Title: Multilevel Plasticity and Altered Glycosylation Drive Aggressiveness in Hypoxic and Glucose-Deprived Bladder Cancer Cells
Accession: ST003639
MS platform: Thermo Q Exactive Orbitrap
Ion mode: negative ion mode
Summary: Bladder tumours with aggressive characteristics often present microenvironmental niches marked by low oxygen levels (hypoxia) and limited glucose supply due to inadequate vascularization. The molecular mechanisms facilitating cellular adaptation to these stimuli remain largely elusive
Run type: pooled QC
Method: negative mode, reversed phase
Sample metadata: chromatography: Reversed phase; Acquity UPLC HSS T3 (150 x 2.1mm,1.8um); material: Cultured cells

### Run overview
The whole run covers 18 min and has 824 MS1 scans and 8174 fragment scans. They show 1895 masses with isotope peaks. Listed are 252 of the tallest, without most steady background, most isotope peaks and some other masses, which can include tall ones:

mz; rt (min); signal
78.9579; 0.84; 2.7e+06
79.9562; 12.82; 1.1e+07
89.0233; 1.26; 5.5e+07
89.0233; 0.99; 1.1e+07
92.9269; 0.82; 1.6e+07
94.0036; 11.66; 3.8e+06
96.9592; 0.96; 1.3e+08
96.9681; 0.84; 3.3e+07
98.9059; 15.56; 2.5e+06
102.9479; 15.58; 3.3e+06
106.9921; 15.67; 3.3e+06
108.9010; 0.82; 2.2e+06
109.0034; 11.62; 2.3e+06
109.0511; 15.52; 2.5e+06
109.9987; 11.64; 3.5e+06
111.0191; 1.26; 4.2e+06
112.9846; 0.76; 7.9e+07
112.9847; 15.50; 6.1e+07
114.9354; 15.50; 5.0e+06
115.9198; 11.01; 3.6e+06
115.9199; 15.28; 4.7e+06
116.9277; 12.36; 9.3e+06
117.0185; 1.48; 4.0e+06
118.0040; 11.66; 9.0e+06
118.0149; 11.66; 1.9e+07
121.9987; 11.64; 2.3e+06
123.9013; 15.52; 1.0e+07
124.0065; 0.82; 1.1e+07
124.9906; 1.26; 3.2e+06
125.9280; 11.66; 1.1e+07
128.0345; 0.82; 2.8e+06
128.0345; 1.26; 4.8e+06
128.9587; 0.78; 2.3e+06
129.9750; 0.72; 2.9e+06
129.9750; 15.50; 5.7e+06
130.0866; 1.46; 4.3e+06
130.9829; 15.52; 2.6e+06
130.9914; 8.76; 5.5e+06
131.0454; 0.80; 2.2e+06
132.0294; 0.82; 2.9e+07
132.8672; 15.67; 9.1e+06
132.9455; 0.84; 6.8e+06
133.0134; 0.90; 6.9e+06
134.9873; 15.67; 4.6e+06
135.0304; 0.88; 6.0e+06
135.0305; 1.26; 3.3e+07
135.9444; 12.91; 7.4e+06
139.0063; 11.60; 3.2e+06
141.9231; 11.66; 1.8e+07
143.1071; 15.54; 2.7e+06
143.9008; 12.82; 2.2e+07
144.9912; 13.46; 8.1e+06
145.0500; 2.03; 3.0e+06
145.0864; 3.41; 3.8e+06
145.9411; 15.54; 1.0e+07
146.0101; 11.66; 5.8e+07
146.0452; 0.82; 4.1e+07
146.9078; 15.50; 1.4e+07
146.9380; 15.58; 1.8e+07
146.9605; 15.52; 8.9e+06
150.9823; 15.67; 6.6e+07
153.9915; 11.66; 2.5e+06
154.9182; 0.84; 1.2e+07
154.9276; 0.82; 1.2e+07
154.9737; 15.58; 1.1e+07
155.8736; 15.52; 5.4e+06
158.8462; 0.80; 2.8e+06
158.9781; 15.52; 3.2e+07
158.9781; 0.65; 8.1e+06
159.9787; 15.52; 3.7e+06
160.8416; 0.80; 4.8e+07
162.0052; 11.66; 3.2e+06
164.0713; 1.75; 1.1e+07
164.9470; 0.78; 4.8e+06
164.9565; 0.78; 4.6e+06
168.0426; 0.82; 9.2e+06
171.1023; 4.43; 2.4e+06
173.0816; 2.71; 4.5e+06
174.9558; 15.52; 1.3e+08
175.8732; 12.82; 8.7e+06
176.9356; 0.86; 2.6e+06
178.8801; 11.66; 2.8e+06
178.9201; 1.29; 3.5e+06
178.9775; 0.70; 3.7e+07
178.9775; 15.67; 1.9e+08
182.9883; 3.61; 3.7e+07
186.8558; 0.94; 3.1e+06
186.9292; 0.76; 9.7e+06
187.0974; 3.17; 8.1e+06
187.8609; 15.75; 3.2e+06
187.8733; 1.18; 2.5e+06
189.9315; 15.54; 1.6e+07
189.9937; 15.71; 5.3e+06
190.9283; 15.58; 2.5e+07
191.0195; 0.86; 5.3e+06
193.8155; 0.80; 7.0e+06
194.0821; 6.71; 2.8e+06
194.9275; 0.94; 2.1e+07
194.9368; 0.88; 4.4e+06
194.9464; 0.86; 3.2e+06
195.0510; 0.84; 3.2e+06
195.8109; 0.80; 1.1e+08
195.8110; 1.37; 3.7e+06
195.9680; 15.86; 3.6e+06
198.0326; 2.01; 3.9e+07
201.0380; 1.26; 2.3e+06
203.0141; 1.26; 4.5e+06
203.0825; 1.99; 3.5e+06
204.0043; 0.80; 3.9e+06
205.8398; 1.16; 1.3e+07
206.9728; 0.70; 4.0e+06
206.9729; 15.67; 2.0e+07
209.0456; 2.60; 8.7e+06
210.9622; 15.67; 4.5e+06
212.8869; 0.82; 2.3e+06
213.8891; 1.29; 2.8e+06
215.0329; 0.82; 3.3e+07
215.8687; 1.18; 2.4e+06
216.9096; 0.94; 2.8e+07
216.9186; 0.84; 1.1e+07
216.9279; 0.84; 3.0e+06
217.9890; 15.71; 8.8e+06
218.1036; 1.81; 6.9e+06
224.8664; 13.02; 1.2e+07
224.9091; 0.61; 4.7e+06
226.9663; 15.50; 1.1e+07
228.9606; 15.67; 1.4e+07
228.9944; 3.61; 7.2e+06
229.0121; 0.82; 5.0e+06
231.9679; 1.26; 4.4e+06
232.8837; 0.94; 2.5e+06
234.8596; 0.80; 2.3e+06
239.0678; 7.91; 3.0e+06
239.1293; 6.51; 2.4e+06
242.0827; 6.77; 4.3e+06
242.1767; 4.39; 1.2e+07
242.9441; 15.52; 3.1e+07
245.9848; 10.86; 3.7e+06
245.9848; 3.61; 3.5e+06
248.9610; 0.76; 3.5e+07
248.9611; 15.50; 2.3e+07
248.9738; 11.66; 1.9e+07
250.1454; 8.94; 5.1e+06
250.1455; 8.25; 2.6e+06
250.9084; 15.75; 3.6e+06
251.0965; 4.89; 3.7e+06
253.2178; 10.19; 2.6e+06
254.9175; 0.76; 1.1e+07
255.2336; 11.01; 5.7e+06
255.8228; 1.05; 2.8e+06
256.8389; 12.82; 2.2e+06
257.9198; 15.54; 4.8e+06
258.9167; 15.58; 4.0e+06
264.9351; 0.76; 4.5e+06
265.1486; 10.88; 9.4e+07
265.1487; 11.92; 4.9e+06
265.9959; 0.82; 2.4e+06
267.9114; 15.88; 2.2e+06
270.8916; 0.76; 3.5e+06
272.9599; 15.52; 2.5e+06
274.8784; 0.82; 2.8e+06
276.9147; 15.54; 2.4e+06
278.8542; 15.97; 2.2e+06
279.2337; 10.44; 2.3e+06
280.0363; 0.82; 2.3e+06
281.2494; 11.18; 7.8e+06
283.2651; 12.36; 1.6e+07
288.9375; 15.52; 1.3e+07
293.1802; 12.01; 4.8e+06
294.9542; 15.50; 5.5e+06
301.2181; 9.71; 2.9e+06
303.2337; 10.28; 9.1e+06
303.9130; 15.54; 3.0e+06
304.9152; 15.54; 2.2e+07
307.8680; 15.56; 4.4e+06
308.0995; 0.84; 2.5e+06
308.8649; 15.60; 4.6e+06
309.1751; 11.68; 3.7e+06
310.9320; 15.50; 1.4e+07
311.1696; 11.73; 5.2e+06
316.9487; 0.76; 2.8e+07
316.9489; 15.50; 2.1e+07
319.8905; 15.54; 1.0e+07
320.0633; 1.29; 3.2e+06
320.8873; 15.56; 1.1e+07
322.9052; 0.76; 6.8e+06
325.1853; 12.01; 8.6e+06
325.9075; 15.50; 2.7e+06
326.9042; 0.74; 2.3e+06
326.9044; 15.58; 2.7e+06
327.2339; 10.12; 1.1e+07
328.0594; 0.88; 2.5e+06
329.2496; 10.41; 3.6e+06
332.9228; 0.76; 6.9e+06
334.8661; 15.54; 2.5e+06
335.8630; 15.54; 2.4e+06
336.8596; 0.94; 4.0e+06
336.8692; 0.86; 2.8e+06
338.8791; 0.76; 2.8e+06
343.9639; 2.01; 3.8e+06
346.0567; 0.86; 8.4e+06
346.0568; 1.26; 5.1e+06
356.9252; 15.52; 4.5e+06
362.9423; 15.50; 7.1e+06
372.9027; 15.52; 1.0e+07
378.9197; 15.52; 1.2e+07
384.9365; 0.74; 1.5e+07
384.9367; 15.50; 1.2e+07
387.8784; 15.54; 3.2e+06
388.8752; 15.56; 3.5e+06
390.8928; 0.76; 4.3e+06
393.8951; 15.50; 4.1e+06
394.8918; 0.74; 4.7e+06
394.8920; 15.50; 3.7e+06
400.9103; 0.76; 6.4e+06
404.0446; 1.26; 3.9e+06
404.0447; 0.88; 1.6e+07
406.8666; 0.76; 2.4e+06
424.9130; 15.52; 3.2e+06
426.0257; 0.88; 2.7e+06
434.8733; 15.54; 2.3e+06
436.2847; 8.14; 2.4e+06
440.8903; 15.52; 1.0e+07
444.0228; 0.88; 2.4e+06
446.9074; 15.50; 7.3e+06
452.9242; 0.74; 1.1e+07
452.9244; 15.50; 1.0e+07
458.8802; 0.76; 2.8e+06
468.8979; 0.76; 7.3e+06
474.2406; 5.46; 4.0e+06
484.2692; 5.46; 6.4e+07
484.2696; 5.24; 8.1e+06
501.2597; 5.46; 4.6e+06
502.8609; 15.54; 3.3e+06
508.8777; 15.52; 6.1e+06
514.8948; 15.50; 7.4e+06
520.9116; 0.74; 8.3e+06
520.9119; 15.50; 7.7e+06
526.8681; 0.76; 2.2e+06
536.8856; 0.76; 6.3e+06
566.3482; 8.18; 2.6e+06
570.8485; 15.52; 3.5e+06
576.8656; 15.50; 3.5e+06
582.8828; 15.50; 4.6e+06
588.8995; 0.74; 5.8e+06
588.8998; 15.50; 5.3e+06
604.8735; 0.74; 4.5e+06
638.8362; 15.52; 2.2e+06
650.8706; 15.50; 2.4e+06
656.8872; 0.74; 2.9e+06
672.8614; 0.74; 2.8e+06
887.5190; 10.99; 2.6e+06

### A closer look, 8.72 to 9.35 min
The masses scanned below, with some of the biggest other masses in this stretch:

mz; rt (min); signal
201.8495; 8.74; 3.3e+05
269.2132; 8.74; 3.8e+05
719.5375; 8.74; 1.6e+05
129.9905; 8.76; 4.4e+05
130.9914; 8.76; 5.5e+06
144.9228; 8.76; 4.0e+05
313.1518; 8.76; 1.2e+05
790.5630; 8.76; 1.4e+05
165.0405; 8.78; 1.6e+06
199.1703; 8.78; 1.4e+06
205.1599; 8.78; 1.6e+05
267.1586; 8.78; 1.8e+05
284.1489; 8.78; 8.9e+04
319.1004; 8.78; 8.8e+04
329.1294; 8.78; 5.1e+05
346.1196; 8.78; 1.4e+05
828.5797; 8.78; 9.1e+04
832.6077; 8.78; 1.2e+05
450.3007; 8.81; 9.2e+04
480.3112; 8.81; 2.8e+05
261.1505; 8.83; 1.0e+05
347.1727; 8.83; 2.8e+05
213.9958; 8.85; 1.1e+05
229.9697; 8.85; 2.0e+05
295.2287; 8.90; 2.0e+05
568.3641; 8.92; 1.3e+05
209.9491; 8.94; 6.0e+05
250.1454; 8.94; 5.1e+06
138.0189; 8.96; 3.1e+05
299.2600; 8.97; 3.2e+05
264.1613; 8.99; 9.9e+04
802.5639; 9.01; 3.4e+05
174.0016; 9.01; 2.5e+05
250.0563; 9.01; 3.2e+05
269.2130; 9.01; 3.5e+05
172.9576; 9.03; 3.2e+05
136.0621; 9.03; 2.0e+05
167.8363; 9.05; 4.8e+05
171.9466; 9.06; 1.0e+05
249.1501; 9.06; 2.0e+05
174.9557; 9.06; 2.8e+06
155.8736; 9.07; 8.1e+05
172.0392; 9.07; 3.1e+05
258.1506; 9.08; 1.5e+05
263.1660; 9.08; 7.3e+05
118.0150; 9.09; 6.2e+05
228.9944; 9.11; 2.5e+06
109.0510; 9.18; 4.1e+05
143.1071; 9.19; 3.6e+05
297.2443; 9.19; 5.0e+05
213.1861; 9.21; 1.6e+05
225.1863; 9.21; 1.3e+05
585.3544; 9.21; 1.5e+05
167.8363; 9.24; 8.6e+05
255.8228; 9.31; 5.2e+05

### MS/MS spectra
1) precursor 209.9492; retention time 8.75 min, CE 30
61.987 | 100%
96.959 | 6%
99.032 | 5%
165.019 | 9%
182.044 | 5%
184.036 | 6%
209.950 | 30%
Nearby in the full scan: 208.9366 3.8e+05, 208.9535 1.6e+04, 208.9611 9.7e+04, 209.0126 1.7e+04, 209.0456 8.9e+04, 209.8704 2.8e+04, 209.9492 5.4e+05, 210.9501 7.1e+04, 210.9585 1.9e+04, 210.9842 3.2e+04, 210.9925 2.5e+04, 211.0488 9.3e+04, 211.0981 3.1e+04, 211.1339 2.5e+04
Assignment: Likely inorganic or metal-containing ion. This scan alone may not settle the call. Confidence 0.78.

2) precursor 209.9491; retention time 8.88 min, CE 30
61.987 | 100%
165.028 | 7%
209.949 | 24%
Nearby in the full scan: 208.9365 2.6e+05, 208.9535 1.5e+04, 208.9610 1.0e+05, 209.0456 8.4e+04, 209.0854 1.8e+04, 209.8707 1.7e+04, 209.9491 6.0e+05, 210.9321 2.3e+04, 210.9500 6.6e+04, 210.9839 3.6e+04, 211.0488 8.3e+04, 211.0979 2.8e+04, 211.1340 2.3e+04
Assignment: Likely inorganic or metal-containing ion. This scan alone may not settle the call. Confidence 0.78.

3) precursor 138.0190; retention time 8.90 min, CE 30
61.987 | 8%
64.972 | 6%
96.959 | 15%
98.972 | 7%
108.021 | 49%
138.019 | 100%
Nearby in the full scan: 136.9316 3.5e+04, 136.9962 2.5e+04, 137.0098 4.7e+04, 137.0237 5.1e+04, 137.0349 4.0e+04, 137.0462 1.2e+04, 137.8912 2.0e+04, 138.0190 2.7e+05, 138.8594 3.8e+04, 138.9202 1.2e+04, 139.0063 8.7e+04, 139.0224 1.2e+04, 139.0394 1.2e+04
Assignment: Likely inorganic or metal-containing ion. Confidence 0.65.

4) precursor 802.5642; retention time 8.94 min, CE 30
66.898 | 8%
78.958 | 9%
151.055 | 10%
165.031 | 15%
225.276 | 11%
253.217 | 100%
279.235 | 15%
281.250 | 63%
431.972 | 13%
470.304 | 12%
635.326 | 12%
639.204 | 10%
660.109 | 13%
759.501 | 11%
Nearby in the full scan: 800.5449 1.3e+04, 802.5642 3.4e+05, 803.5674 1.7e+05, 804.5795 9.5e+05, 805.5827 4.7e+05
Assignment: The ion is C43H81NO10P-. Confidence 0.94. Class: Glycerophospholipids. This scan alone may not settle the call.
Peak assignments: 151.055 = C12H7-; 253.217 = C16H29O2-; 279.235 = C18H31O2-; 281.250 = C18H33O2-

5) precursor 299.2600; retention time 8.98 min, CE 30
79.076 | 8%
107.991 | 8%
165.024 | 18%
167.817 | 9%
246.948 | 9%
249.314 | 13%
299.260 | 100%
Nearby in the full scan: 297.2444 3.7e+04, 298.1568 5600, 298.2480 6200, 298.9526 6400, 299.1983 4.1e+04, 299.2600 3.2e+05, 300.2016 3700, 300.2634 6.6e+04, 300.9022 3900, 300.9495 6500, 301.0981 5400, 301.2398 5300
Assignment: The ion is C18H35O3-. This scan alone may not settle the call.

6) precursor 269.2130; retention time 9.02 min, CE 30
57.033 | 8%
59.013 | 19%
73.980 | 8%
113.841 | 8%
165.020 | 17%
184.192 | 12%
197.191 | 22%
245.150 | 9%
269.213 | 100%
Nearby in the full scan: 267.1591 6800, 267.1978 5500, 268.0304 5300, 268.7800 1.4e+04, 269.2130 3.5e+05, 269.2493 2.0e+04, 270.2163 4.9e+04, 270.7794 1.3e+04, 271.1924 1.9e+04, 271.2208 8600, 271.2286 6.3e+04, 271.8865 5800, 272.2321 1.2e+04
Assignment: Ion formula probably C16H29O3-. This scan alone may not settle the call.

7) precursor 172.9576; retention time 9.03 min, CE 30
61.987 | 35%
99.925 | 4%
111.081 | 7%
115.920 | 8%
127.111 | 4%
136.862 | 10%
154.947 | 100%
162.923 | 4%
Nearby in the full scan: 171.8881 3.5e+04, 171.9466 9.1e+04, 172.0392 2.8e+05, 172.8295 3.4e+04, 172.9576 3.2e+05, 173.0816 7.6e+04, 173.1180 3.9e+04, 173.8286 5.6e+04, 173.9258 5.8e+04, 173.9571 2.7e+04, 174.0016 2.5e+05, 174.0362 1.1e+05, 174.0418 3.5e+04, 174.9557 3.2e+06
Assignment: Likely inorganic or metal-containing ion. Confidence 0.80.

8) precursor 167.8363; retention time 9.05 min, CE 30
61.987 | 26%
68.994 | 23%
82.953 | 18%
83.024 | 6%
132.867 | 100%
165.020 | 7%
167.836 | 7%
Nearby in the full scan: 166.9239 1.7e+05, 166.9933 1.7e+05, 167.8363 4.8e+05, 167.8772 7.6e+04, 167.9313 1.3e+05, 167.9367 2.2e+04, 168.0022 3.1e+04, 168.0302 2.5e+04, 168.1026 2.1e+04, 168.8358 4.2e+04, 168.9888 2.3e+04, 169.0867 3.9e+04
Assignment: Likely inorganic or metal-containing ion. Confidence 0.80.

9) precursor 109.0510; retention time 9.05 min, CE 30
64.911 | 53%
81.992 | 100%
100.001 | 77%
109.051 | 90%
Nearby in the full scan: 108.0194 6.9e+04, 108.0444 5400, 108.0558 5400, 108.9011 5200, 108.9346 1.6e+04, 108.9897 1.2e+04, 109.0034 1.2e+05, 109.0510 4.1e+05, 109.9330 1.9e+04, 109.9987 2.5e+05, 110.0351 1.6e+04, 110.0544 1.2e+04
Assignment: Ion formula probably C3H9O4-. This scan alone may not settle the call. Much of the strong signal is not assigned to this ion.

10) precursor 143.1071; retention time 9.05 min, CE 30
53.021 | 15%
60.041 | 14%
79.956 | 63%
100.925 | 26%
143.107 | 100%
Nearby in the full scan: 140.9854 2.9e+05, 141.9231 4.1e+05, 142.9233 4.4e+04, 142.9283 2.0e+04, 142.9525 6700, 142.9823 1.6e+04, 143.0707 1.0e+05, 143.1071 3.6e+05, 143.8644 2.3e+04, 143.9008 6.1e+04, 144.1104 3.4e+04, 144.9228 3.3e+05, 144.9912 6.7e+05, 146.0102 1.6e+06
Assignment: Likely inorganic or metal-containing ion. This scan alone may not settle the call. Confidence 0.78.

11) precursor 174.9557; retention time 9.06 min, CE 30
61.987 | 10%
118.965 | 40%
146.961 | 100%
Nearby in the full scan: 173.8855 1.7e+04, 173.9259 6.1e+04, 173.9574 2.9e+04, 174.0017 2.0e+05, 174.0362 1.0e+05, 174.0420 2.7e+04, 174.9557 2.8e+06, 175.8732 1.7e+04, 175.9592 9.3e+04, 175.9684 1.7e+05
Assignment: Likely inorganic or metal-containing ion. Confidence 0.80.

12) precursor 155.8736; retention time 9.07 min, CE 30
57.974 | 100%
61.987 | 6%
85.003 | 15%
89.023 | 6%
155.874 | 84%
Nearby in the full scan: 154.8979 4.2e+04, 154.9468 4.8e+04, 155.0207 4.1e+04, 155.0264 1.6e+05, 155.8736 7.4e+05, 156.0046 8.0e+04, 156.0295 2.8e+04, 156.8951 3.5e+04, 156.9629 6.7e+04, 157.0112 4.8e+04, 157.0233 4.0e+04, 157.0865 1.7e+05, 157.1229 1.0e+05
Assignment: Likely inorganic or metal-containing ion. Confidence 0.80.

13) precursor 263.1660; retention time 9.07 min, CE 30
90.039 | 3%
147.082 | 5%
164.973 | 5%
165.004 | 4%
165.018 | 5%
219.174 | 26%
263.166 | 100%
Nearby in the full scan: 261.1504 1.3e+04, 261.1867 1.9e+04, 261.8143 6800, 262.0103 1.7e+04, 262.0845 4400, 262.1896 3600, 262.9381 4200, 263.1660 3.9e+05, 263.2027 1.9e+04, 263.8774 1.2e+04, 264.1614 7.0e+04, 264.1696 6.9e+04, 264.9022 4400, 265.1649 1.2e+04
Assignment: Ion formula probably C16H23O3-. This scan alone may not settle the call.

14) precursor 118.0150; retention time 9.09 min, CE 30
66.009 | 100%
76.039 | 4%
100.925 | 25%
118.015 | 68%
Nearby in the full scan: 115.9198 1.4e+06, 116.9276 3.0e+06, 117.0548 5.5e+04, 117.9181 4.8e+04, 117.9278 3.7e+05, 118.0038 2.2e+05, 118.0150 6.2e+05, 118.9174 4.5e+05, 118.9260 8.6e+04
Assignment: The ion is C3H4NO4-. This scan alone may not settle the call. The spectrum may be mixed.

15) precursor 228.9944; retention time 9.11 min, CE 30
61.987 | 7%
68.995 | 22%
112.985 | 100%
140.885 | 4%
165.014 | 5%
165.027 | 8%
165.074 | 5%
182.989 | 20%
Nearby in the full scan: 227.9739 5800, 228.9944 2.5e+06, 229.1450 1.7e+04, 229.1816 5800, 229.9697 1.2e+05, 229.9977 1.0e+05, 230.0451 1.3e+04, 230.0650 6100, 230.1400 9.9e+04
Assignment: The ion is C4H3F6O4-. This scan alone may not settle the call.

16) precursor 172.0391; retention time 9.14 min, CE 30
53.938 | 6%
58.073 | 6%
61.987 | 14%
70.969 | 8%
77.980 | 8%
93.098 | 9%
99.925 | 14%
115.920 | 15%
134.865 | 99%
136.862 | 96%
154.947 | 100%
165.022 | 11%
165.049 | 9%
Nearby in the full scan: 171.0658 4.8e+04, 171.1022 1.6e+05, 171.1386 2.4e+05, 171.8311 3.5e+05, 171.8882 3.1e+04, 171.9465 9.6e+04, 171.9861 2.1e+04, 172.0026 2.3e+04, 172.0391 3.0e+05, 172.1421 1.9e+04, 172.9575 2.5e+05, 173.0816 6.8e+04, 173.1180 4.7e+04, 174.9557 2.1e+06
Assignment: Likely inorganic or metal-containing ion. Confidence 0.80. The spectrum may be mixed.

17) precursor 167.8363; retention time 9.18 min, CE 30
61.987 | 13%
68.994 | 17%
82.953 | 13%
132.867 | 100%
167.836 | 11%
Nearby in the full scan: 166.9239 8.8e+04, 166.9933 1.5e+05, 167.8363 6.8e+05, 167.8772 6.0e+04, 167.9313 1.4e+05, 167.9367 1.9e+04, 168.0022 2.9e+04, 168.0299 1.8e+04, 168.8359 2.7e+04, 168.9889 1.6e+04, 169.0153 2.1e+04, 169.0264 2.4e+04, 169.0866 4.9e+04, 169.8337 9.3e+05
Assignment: Likely inorganic or metal-containing ion. Confidence 0.80.

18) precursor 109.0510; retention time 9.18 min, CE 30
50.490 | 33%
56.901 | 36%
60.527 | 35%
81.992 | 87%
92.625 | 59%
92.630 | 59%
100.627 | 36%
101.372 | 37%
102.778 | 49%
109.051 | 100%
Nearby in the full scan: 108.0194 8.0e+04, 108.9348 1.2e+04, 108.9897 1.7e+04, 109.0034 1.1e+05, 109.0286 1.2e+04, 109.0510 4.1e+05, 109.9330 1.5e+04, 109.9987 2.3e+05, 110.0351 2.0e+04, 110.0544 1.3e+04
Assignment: Ion formula probably C3H9O4-. This scan alone may not settle the call. Much of the strong signal is not assigned to this ion.

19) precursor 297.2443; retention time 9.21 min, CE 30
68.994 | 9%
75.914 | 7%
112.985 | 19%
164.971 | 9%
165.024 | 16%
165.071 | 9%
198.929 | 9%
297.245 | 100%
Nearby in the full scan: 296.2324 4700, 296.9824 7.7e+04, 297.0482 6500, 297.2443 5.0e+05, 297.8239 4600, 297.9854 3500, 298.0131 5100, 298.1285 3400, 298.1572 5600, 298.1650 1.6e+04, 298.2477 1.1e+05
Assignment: Ion formula probably C18H33O3-. This scan alone may not settle the call.

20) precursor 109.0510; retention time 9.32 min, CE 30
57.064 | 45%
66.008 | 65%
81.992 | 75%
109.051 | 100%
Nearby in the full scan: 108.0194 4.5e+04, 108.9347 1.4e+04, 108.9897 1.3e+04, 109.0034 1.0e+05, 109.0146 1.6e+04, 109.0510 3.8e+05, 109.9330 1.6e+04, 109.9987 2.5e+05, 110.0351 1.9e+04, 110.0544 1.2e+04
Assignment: Ion formula probably C3H9O4-. This scan alone may not settle the call. Much of the strong signal is not assigned to this ion.

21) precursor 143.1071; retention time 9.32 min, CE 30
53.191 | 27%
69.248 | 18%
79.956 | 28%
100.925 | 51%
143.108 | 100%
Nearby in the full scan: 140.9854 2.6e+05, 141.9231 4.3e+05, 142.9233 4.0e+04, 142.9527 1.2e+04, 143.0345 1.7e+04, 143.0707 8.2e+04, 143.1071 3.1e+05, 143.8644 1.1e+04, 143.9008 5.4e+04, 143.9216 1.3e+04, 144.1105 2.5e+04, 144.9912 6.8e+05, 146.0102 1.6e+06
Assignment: Likely inorganic or metal-containing ion. Confidence 0.80.

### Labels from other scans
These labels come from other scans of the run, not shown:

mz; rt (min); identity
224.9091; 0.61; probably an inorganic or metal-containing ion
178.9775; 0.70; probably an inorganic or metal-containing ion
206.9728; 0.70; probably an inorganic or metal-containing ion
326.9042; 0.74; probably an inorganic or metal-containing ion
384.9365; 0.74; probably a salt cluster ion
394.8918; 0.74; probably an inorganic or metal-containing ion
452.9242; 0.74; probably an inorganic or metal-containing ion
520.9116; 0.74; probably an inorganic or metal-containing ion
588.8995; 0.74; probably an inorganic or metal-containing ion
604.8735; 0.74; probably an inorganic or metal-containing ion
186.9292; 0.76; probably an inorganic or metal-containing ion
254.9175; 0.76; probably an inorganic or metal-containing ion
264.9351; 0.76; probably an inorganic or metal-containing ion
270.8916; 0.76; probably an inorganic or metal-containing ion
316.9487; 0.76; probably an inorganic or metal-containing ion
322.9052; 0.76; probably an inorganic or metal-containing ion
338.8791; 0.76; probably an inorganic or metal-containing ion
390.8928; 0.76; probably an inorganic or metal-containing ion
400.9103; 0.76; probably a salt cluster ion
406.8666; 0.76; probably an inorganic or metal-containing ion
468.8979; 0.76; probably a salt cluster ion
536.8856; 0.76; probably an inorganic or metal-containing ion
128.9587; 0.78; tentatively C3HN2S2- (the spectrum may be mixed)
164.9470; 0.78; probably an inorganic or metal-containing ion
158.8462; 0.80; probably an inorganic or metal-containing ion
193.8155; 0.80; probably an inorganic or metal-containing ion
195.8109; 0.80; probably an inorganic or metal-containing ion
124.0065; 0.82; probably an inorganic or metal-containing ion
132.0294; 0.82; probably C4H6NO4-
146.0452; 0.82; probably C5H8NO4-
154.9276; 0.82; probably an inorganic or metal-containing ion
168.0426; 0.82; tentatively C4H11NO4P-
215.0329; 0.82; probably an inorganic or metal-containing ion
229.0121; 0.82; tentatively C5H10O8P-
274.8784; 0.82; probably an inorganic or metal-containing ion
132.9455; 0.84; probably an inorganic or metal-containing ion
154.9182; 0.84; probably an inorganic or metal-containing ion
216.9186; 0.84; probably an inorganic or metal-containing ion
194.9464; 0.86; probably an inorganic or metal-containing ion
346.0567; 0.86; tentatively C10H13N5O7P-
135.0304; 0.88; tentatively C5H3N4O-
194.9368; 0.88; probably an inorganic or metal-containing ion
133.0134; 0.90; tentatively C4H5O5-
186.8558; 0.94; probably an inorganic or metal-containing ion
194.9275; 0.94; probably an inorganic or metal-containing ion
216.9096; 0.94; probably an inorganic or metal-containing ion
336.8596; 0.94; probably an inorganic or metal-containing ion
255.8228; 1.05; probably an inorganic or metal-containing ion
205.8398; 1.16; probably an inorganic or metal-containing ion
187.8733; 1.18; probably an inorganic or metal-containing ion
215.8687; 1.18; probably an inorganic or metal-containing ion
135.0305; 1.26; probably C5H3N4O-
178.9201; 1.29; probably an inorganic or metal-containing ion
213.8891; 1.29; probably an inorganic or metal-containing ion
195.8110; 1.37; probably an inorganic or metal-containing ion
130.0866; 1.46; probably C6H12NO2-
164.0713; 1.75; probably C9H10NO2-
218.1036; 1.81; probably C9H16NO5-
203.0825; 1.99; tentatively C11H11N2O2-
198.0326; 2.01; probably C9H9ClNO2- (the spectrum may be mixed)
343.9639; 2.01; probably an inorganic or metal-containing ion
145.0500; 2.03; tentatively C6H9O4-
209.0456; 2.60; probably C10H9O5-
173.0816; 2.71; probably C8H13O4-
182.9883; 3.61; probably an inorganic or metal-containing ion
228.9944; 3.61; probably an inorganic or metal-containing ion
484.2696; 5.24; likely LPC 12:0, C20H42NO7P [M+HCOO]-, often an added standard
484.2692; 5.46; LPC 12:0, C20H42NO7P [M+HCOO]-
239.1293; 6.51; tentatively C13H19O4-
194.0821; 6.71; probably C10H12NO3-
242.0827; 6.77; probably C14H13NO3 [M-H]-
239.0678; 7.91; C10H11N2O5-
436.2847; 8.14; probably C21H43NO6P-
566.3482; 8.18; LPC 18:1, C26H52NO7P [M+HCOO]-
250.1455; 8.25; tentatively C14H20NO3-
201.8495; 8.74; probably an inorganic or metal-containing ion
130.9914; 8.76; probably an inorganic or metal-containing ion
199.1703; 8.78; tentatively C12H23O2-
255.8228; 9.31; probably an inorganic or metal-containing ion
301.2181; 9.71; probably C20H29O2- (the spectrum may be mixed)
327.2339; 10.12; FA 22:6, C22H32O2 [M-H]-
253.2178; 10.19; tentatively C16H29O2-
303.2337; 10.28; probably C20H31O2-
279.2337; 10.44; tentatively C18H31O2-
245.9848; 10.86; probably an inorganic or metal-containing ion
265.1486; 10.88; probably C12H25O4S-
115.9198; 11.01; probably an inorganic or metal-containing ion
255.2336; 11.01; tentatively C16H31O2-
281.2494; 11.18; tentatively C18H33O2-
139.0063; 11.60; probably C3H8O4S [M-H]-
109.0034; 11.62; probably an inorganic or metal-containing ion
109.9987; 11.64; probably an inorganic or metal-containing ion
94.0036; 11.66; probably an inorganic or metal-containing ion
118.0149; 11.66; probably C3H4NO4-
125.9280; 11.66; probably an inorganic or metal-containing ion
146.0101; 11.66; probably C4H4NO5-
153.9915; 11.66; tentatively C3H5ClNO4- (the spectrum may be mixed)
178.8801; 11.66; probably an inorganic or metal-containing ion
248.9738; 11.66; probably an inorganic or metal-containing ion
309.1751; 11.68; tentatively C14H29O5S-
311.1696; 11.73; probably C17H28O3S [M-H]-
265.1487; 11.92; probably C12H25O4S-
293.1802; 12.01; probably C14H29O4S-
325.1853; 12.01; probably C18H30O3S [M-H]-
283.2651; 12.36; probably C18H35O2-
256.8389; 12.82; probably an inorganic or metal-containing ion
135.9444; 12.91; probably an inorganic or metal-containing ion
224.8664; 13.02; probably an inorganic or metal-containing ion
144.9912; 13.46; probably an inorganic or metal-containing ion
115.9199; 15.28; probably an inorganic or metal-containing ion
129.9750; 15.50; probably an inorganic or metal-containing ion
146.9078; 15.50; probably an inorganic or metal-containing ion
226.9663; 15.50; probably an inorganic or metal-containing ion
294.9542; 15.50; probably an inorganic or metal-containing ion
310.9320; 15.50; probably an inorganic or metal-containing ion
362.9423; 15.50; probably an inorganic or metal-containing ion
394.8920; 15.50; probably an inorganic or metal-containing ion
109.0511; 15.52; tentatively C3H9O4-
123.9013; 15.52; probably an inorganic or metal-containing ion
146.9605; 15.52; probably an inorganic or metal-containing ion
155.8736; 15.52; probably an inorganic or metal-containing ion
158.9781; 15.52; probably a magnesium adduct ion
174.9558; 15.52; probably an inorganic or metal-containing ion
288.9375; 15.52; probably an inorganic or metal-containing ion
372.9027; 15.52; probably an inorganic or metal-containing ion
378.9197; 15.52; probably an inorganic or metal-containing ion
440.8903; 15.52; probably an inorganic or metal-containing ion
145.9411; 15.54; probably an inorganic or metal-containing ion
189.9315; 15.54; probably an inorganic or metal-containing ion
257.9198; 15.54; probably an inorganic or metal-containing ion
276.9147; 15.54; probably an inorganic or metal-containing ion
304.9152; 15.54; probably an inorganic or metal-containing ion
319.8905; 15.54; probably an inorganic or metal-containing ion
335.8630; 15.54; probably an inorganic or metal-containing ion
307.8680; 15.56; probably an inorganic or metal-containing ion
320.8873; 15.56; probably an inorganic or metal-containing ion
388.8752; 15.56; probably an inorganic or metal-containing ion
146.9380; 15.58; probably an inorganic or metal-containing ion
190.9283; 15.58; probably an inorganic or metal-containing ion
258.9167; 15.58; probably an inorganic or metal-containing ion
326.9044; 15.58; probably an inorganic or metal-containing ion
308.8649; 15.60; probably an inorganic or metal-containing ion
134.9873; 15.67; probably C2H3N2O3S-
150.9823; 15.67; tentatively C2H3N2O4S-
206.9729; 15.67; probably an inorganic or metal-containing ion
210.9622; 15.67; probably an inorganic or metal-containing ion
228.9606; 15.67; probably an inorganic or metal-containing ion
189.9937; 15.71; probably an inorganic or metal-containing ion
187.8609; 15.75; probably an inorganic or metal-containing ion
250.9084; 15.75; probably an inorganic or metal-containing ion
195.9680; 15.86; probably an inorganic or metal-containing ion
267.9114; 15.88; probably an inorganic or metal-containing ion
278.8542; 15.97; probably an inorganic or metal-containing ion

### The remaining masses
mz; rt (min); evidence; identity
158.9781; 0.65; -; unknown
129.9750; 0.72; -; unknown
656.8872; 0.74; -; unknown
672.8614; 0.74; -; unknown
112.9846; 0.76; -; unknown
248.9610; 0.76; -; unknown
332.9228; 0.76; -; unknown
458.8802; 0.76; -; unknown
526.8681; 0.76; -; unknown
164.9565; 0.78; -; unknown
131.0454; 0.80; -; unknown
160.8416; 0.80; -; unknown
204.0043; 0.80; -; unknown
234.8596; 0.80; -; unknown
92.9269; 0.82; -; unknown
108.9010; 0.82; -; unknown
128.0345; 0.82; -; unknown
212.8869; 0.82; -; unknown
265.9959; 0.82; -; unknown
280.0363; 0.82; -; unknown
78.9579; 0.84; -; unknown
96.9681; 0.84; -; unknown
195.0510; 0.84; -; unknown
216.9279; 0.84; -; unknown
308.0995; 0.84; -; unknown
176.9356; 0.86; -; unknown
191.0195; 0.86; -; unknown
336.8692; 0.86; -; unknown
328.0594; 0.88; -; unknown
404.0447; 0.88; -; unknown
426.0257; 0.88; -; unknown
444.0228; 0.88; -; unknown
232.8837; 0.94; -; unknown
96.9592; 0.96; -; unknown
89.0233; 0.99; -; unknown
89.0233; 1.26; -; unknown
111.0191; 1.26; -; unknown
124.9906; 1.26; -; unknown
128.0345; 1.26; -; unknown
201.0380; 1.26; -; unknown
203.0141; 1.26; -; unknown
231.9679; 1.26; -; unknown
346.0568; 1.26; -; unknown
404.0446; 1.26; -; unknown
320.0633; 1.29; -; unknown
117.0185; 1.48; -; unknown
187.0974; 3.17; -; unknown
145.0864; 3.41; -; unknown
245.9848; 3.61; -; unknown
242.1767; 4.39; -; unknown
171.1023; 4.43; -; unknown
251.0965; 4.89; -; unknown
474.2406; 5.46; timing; probably [M+Cl]- of the molecule that gives 484.2692 (LPC 12:0)
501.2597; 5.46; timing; probably [M+NO3]- of the molecule that gives 484.2692 (LPC 12:0)
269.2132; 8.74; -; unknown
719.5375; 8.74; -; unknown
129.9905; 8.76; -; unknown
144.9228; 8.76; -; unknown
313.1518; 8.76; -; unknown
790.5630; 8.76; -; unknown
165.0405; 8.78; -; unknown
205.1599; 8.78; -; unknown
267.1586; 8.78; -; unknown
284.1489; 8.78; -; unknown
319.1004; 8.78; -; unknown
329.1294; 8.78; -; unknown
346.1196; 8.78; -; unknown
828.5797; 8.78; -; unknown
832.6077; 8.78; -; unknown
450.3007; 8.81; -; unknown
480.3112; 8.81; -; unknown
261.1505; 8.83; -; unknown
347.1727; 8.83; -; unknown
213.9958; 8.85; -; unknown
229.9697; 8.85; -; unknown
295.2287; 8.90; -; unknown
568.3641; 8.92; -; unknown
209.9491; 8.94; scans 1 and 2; probably an inorganic or metal-containing ion
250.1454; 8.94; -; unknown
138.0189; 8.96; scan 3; probably an inorganic or metal-containing ion
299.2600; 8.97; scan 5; probably C18H35O3-
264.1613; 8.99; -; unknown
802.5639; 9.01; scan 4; probably C43H81NO10P-
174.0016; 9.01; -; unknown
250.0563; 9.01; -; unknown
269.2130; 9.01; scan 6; tentatively C16H29O3-
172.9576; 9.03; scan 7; probably an inorganic or metal-containing ion
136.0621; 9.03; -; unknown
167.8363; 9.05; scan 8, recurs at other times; probably an inorganic or metal-containing ion (perhaps background, or a peak's tail)
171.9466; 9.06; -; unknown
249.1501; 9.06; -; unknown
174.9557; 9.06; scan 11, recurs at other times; probably an inorganic or metal-containing ion (perhaps background, or a peak's tail)
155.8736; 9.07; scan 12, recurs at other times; probably an inorganic or metal-containing ion (perhaps background, or a peak's tail)
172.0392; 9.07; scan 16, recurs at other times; probably an inorganic or metal-containing ion (perhaps background, or a peak's tail)
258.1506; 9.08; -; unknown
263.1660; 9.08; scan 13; tentatively C16H23O3-
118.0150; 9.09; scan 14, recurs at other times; probably C3H4NO4- (the spectrum may be mixed) (perhaps background, or a peak's tail)
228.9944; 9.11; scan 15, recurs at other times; probably C4H3F6O4- (perhaps background, or a peak's tail)
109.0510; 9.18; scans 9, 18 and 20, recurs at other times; tentatively C3H9O4- (the spectrum may be mixed) (perhaps background, or a peak's tail)
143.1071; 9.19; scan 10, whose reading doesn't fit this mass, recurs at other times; unknown (perhaps background, or a peak's tail)
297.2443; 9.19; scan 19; tentatively C18H33O3-
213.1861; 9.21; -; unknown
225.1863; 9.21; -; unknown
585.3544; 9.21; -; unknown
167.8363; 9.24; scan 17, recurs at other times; probably an inorganic or metal-containing ion (perhaps background, or a peak's tail)
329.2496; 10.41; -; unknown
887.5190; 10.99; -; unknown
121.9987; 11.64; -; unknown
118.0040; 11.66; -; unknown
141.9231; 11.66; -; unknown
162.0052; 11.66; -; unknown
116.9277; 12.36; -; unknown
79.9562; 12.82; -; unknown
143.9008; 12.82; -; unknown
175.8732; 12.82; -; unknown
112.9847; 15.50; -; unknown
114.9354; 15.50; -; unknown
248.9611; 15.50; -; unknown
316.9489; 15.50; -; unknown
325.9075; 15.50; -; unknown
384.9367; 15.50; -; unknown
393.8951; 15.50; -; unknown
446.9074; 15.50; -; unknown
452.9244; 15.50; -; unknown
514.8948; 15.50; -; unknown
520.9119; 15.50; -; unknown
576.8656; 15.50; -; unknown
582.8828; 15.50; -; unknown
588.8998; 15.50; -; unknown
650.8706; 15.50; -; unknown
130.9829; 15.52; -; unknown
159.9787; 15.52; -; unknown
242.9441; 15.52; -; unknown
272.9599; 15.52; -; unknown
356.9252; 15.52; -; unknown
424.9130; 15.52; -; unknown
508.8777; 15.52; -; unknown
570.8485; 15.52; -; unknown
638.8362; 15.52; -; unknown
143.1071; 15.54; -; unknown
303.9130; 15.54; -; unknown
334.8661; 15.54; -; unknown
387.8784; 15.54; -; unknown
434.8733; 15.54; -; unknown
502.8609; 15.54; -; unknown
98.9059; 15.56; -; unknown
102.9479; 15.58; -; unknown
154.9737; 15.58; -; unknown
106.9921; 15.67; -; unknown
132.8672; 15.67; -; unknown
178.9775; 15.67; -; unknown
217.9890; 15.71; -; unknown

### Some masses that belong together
- At 5.46 min, 3 masses probably come from one molecule, LPC 12:0 (C20H42NO7P): 484.2692 [M+HCOO]-, 474.2406 [M+Cl]- and 501.2597 [M+NO3]-.